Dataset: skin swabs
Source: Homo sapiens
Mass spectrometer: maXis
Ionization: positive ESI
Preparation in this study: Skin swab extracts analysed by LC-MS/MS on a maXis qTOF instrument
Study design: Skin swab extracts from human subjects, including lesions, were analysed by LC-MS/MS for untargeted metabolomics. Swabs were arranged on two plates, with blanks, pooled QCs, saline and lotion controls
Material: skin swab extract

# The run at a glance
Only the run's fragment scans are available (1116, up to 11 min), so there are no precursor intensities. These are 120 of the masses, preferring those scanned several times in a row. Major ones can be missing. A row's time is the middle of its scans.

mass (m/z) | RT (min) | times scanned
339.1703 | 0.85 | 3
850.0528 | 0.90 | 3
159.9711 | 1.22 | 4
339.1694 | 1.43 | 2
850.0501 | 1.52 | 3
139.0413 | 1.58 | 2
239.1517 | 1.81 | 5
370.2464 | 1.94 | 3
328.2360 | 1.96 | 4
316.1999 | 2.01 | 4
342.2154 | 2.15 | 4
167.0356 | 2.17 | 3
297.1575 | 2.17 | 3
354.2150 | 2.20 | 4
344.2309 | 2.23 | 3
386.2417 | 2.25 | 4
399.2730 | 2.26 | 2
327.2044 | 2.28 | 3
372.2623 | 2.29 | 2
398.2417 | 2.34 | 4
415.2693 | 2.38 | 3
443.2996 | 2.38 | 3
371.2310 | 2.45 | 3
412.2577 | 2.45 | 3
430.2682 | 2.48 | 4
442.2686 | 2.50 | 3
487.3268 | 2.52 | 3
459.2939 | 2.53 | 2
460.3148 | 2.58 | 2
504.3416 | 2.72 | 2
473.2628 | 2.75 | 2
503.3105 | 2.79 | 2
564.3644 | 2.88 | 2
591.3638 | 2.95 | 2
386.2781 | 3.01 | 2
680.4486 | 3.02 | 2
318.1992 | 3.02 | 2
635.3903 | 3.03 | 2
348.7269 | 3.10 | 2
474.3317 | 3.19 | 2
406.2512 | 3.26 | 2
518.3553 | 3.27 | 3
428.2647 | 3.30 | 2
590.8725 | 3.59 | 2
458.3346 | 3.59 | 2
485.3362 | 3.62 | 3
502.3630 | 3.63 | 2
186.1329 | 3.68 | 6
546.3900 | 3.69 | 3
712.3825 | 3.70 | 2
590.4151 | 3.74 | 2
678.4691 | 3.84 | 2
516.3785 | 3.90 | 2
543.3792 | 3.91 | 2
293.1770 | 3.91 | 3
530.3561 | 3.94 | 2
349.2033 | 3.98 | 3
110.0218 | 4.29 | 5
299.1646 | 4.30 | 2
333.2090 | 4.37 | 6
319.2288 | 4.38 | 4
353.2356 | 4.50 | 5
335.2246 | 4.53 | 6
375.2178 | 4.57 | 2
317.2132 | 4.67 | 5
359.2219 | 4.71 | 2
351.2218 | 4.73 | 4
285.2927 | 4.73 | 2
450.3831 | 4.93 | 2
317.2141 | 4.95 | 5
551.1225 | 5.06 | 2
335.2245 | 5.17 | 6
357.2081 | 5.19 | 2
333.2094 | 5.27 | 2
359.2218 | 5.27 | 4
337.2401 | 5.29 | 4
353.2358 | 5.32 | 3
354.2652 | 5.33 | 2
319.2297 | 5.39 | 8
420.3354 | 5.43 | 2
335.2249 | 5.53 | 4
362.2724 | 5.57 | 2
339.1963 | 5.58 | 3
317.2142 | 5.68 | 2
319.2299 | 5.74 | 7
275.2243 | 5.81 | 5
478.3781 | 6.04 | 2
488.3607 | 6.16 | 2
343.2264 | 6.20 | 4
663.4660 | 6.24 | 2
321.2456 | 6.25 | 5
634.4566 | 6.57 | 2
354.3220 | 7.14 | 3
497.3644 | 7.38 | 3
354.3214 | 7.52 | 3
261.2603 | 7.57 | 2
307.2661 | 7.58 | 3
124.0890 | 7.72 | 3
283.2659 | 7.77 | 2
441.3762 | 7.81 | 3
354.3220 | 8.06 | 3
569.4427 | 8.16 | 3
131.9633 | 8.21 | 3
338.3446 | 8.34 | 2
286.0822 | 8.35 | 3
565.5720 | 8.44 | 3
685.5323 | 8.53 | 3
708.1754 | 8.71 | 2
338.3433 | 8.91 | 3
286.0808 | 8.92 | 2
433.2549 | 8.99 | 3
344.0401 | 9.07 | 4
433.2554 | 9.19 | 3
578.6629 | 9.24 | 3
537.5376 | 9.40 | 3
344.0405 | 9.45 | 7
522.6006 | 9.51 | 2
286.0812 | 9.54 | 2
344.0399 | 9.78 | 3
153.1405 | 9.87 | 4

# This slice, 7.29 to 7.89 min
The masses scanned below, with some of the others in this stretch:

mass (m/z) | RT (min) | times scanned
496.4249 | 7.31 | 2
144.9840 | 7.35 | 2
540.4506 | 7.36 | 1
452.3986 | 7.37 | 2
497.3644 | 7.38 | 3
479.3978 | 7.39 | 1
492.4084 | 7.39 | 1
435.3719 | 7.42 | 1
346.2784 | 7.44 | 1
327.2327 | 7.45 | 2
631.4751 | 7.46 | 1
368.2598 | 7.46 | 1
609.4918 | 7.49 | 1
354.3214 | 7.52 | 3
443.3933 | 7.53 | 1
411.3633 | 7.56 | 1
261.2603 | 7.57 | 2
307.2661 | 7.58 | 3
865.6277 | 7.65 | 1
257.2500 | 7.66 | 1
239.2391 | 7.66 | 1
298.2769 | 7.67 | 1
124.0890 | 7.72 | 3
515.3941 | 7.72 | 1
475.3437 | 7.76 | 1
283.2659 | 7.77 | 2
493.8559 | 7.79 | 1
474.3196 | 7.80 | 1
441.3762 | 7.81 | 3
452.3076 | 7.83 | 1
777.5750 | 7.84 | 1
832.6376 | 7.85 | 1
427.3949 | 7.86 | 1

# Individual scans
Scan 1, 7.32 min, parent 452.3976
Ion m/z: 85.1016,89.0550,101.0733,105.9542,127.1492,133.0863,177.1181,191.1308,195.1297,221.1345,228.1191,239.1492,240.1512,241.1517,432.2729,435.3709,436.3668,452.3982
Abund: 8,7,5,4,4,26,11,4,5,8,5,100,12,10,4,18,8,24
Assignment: Ion C24H54NO6+, likely [M+NH4]+ of C24H50O6; structure open. This scan alone may not settle the call. Confidence 0.87.
Peak assignments:
452.3982 = C24H54NO6+ precursor
436.3668 = C23H50NO6+ (loss of CH4)
435.3709 = C24H51O6+ (loss of NH3)
239.1492 = C10H23O6+
127.1492 = C9H19+
85.1016 = C6H13+
Structure candidates for C24H50O6 [M+NH4]+, most likely first:
0.42 CCCCCCCCCCCCCCOCCOCCOCCOCCOCCO
0.58 not listed

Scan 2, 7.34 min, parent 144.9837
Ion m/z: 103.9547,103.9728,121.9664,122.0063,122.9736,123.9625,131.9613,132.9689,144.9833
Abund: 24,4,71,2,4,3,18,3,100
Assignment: Tentative composition C5H2N2NaS+. This scan alone may not settle the call. Much of the strong signal is not assigned to this ion.

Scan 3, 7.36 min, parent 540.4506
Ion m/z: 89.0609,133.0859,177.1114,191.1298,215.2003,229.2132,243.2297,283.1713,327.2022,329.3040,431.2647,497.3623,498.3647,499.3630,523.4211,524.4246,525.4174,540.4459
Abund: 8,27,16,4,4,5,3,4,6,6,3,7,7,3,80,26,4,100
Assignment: Tentative composition C28H62NO8+. Another ion of the same compound would help confirm this. Confidence 0.71.
Peak assignments:
540.4459 = C28H62NO8+ precursor
523.4211 = C28H59O8+ (loss of NH3)
327.2022 = C14H31O8+
229.2132 = C14H29O2+
215.2003 = C13H27O2+

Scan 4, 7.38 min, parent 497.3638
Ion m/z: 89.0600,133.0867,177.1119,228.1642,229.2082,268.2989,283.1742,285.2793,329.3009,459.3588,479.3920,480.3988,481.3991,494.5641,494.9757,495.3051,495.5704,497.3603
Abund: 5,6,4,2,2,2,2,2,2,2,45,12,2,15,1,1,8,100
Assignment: Tentative composition C30H50NaO4+. Another ion of the same compound would help confirm this.

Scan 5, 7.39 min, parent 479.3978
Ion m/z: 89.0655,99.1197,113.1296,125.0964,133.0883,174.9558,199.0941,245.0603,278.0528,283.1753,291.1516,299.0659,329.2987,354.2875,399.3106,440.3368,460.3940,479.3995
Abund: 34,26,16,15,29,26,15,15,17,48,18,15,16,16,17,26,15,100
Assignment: Tentative composition C26H55O7+. This scan alone may not settle the call. Much of the strong signal is not assigned to this ion.

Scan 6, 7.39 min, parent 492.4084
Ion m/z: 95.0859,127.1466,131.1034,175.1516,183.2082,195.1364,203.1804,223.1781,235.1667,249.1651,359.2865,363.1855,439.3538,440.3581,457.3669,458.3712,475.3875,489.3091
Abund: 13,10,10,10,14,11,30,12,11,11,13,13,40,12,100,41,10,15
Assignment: Tentative composition C30H54NO4+. This scan alone may not settle the call. Confidence 0.78.
Peak assignments:
457.3669 = C30H49O3+ (loss of H2O + NH3)
439.3538 = C30H47O2+ (loss of 2 H2O + NH3)
249.1651 = C19H21+
235.1667 = C15H23O2+
203.1804 = C15H23+
195.1364 = C12H19O2+
127.1466 = C9H19+
95.0859 = C7H11+
Structure candidates for C30H50O4 [M+NH4]+, most likely first:
0.11 Bryodulcosigenin, CC(CCC(O)C(C)(C)O)C1CCC2(C)C3CC=C4C(CCC(O)C4(C)C)C3(C)C(=O)CC12C
0.89 not listed

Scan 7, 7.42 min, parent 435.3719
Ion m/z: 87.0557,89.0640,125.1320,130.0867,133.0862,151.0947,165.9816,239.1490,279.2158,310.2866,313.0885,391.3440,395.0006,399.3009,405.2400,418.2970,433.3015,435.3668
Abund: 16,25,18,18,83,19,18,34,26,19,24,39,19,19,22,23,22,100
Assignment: Elutes with scan 1, and together they fit one molecule, C24H50O6, as [M+NH4]+ there and [M+H]+ here. That would make the ion C24H51O6+.

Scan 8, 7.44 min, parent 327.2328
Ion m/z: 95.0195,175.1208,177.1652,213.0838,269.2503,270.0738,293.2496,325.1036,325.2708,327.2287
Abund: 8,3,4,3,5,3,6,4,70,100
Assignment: Tentative composition C20H32NaO2+. Another ion of the same compound would help confirm this.

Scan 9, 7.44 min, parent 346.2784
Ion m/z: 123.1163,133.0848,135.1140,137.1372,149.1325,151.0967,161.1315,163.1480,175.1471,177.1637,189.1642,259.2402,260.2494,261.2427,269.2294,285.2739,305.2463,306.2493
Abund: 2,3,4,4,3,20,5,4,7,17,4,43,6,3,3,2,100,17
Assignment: Tentative composition C22H36NO2+. Confidence 0.65.
Peak assignments:
305.2463 = C20H33O2+ (loss of C2H3N)
259.2402 = C19H31+ (loss of C3H5NO2)
189.1642 = C14H21+ (loss of C8H15NO2)
177.1637 = C13H21+ (loss of C9H15NO2)
175.1471 = C13H19+ (loss of C9H17NO2)
163.1480 = C12H19+ (loss of C10H17NO2)
161.1315 = C12H17+ (loss of C10H19NO2)

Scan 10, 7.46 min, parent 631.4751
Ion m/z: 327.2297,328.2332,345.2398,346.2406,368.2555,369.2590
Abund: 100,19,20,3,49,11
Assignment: Tentative composition C40H64NaO4+. Confidence 0.85.

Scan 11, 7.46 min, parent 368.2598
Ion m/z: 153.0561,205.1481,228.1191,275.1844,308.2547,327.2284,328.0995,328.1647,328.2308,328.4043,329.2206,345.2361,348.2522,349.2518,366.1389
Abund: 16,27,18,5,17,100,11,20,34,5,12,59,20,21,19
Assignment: Tentative composition C22H35NNaO2+. Another ion of the same compound would help confirm this.

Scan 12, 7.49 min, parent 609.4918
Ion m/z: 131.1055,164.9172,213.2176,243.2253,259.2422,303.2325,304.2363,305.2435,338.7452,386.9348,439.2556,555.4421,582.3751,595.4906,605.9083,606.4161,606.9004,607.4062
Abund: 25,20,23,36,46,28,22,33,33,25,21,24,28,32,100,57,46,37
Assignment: Tentative composition C40H65O4+. This scan alone may not settle the call. Much of the strong signal is not assigned to this ion.

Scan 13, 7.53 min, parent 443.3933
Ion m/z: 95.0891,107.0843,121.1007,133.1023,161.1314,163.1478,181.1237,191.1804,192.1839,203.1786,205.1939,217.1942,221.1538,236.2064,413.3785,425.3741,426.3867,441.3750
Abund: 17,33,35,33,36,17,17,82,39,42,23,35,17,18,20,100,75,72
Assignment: The ion is C30H51O2+. This scan alone may not settle the call. Confidence 0.97.
Peak assignments:
425.3741 = C30H49O+ (loss of H2O)
413.3785 = C29H49O+ (loss of CH2O)
221.1538 = C14H21O2+
217.1942 = C16H25+
205.1939 = C15H25+
203.1786 = C15H23+
191.1804 = C14H23+
181.1237 = C11H17O2+
163.1478 = C12H19+
161.1314 = C12H17+
133.1023 = C10H13+
121.1007 = C9H13+
107.0843 = C8H11+

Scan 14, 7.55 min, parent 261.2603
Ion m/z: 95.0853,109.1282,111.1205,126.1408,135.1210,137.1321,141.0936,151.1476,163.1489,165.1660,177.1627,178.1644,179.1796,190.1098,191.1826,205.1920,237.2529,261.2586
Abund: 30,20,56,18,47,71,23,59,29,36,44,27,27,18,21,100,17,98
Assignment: The ion is C19H33+. This scan alone may not settle the call.

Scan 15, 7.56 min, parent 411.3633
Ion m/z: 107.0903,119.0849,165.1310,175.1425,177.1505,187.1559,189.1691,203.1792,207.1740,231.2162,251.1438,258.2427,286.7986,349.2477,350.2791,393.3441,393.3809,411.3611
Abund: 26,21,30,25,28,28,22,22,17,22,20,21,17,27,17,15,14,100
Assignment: Tentative composition C29H47O+. This scan alone may not settle the call.

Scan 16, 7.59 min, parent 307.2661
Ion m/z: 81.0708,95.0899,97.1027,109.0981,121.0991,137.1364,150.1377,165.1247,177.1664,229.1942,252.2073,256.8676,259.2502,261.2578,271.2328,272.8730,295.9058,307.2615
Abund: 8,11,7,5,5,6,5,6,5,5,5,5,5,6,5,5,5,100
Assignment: Tentative composition C20H35O2+. This scan alone may not settle the call.

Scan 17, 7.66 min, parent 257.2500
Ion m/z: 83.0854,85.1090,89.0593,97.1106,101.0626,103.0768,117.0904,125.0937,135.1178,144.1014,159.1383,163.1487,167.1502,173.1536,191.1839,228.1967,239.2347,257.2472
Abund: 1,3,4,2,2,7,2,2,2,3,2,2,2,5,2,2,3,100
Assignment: The ion is C16H33O2+. This scan alone may not settle the call.

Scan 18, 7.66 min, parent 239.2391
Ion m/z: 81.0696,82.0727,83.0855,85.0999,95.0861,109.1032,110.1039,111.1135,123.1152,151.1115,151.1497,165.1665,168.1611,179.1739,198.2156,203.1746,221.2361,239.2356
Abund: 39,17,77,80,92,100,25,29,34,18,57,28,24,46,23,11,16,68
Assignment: Ion C16H31O+, likely [M+H-H2O]+ of C16H32O2; structure open. This scan alone may not settle the call. Confidence 0.83.
Peak assignments:
239.2356 = C16H31O+ precursor
151.1497 = C11H19+ (loss of C5H12O)
123.1152 = C9H15+ (loss of C7H16O)
95.0861 = C7H11+ (loss of C9H20O)
85.0999 = C6H13+ (loss of C10H18O)
83.0855 = C6H11+ (loss of C10H20O)
81.0696 = C6H9+ (loss of C10H22O)
Structure candidates for C16H32O2 [M+H-H2O]+, most likely first:
0.42 Palmitic acid, CCCCCCCCCCCCCCCC(=O)O
0.03 2,3-dimethyltetradecanoic acid, CCCCCCCCCCCC(C)C(C)C(=O)O
0.55 not listed

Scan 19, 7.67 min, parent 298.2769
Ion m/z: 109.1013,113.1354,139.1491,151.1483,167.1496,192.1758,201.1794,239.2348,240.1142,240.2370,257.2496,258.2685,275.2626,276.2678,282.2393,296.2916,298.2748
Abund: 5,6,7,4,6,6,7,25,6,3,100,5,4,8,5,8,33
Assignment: Tentative composition C18H36NO2+. This scan alone may not settle the call. Confidence 0.87.
Peak assignments:
298.2748 = C18H36NO2+ precursor
282.2393 = C17H32NO2+ (loss of CH4)
257.2496 = C16H33O2+ (loss of C2H3N)
239.2348 = C16H31O+ (loss of C2H5NO)
139.1491 = C10H19+ (loss of C8H17NO2)
109.1013 = C8H13+ (loss of C10H23NO2)

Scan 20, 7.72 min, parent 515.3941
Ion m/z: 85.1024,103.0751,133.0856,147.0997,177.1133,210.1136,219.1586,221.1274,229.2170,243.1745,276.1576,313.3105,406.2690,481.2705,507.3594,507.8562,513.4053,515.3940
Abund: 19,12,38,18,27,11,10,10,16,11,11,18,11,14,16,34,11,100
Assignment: Ion C27H56NaO7+, likely [M+Na]+ of C27H56O7; structure open. Another ion of the same compound would help confirm this. Confidence 0.84.
Peak assignments:
515.3940 = C27H56NaO7+ precursor
313.3105 = C20H41O2+
243.1745 = C17H23O+
229.2170 = C14H29O2+
219.1586 = C11H23O4+
147.0997 = C7H15O3+
103.0751 = C5H11O2+
85.1024 = C6H13+

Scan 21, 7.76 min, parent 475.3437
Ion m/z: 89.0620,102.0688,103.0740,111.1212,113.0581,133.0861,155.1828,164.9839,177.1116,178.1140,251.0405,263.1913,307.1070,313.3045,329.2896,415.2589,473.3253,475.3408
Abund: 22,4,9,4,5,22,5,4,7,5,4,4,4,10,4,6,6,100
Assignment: Tentative composition C27H48NaO5+. Another ion of the same compound would help confirm this.

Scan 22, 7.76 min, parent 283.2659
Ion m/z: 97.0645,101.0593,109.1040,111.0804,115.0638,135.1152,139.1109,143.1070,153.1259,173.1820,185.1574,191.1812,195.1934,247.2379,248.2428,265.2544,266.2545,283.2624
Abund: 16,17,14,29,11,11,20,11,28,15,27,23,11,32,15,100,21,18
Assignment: Tentative composition C18H35O2+. This scan alone may not settle the call. Confidence 0.88.
Peak assignments:
283.2624 = C18H35O2+ precursor
265.2544 = C18H33O+ (loss of H2O)
153.1259 = C10H17O+ (loss of C8H18O)
143.1070 = C8H15O2+ (loss of C10H20)
139.1109 = C9H15O+ (loss of C9H20O)
135.1152 = C10H15+
111.0804 = C7H11O+ (loss of C11H24O)
101.0593 = C5H9O2+ (loss of C13H26)
97.0645 = C6H9O+ (loss of C12H26O)

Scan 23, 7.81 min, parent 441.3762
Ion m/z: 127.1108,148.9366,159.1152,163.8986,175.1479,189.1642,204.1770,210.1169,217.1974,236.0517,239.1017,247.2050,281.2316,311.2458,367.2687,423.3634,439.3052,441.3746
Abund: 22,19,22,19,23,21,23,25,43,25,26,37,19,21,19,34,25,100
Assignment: The ion is C30H49O2+. This scan alone may not settle the call.

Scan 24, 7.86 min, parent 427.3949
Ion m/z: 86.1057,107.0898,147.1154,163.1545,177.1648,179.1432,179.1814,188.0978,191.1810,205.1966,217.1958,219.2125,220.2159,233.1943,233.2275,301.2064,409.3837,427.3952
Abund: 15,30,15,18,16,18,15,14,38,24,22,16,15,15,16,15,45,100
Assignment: Tentative composition C30H51O+.

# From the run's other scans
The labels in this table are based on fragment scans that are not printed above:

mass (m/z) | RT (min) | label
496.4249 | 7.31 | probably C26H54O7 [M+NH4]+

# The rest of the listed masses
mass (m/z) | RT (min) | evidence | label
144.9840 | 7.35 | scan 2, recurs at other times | tentatively C5H2N2NaS+ (the spectrum may be mixed) (perhaps background, or a peak's tail)
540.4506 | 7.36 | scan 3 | tentatively C28H62NO8+
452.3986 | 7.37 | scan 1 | probably C24H50O6 [M+NH4]+
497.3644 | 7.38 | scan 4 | tentatively C30H50NaO4+
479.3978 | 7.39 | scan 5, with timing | probably [M+H]+ of the molecule that gives 496.4249 (C26H54O7)
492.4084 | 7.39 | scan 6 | tentatively C30H54NO4+
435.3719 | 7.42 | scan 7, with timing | probably [M+H]+ of the molecule that gives 452.3986 (C24H50O6)
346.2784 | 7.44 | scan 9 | tentatively C22H36NO2+
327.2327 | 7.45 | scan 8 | tentatively C20H32NaO2+
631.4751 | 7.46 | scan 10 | tentatively C40H64NaO4+
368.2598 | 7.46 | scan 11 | tentatively C22H35NNaO2+
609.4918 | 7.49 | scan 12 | tentatively C40H65O4+ (the spectrum may be mixed)
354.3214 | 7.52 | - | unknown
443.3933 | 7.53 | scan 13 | probably C30H51O2+
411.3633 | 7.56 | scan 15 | tentatively C29H47O+
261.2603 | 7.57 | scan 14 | probably C19H33+
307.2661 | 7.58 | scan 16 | tentatively C20H35O2+
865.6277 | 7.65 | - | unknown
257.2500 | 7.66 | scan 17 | probably C16H33O2+
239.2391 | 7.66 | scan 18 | probably C16H32O2 [M+H-H2O]+
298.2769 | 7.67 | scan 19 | tentatively C18H36NO2+
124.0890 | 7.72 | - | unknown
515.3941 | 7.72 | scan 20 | probably C27H56O7 [M+Na]+
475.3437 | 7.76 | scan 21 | tentatively C27H48NaO5+
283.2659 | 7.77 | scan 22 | tentatively C18H35O2+
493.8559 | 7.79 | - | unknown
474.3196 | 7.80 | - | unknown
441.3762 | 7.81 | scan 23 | probably C30H49O2+
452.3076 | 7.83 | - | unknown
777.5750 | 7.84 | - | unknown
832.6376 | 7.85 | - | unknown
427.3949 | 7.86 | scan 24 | tentatively C30H51O+

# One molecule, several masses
- At 7.31 min, 2 masses probably come from one molecule, C26H54O7: 496.4249 [M+NH4]+ and 479.3978 [M+H]+.
- At 7.37 min, 2 masses probably come from one molecule, C24H50O6: 452.3986 [M+NH4]+ and 435.3719 [M+H]+.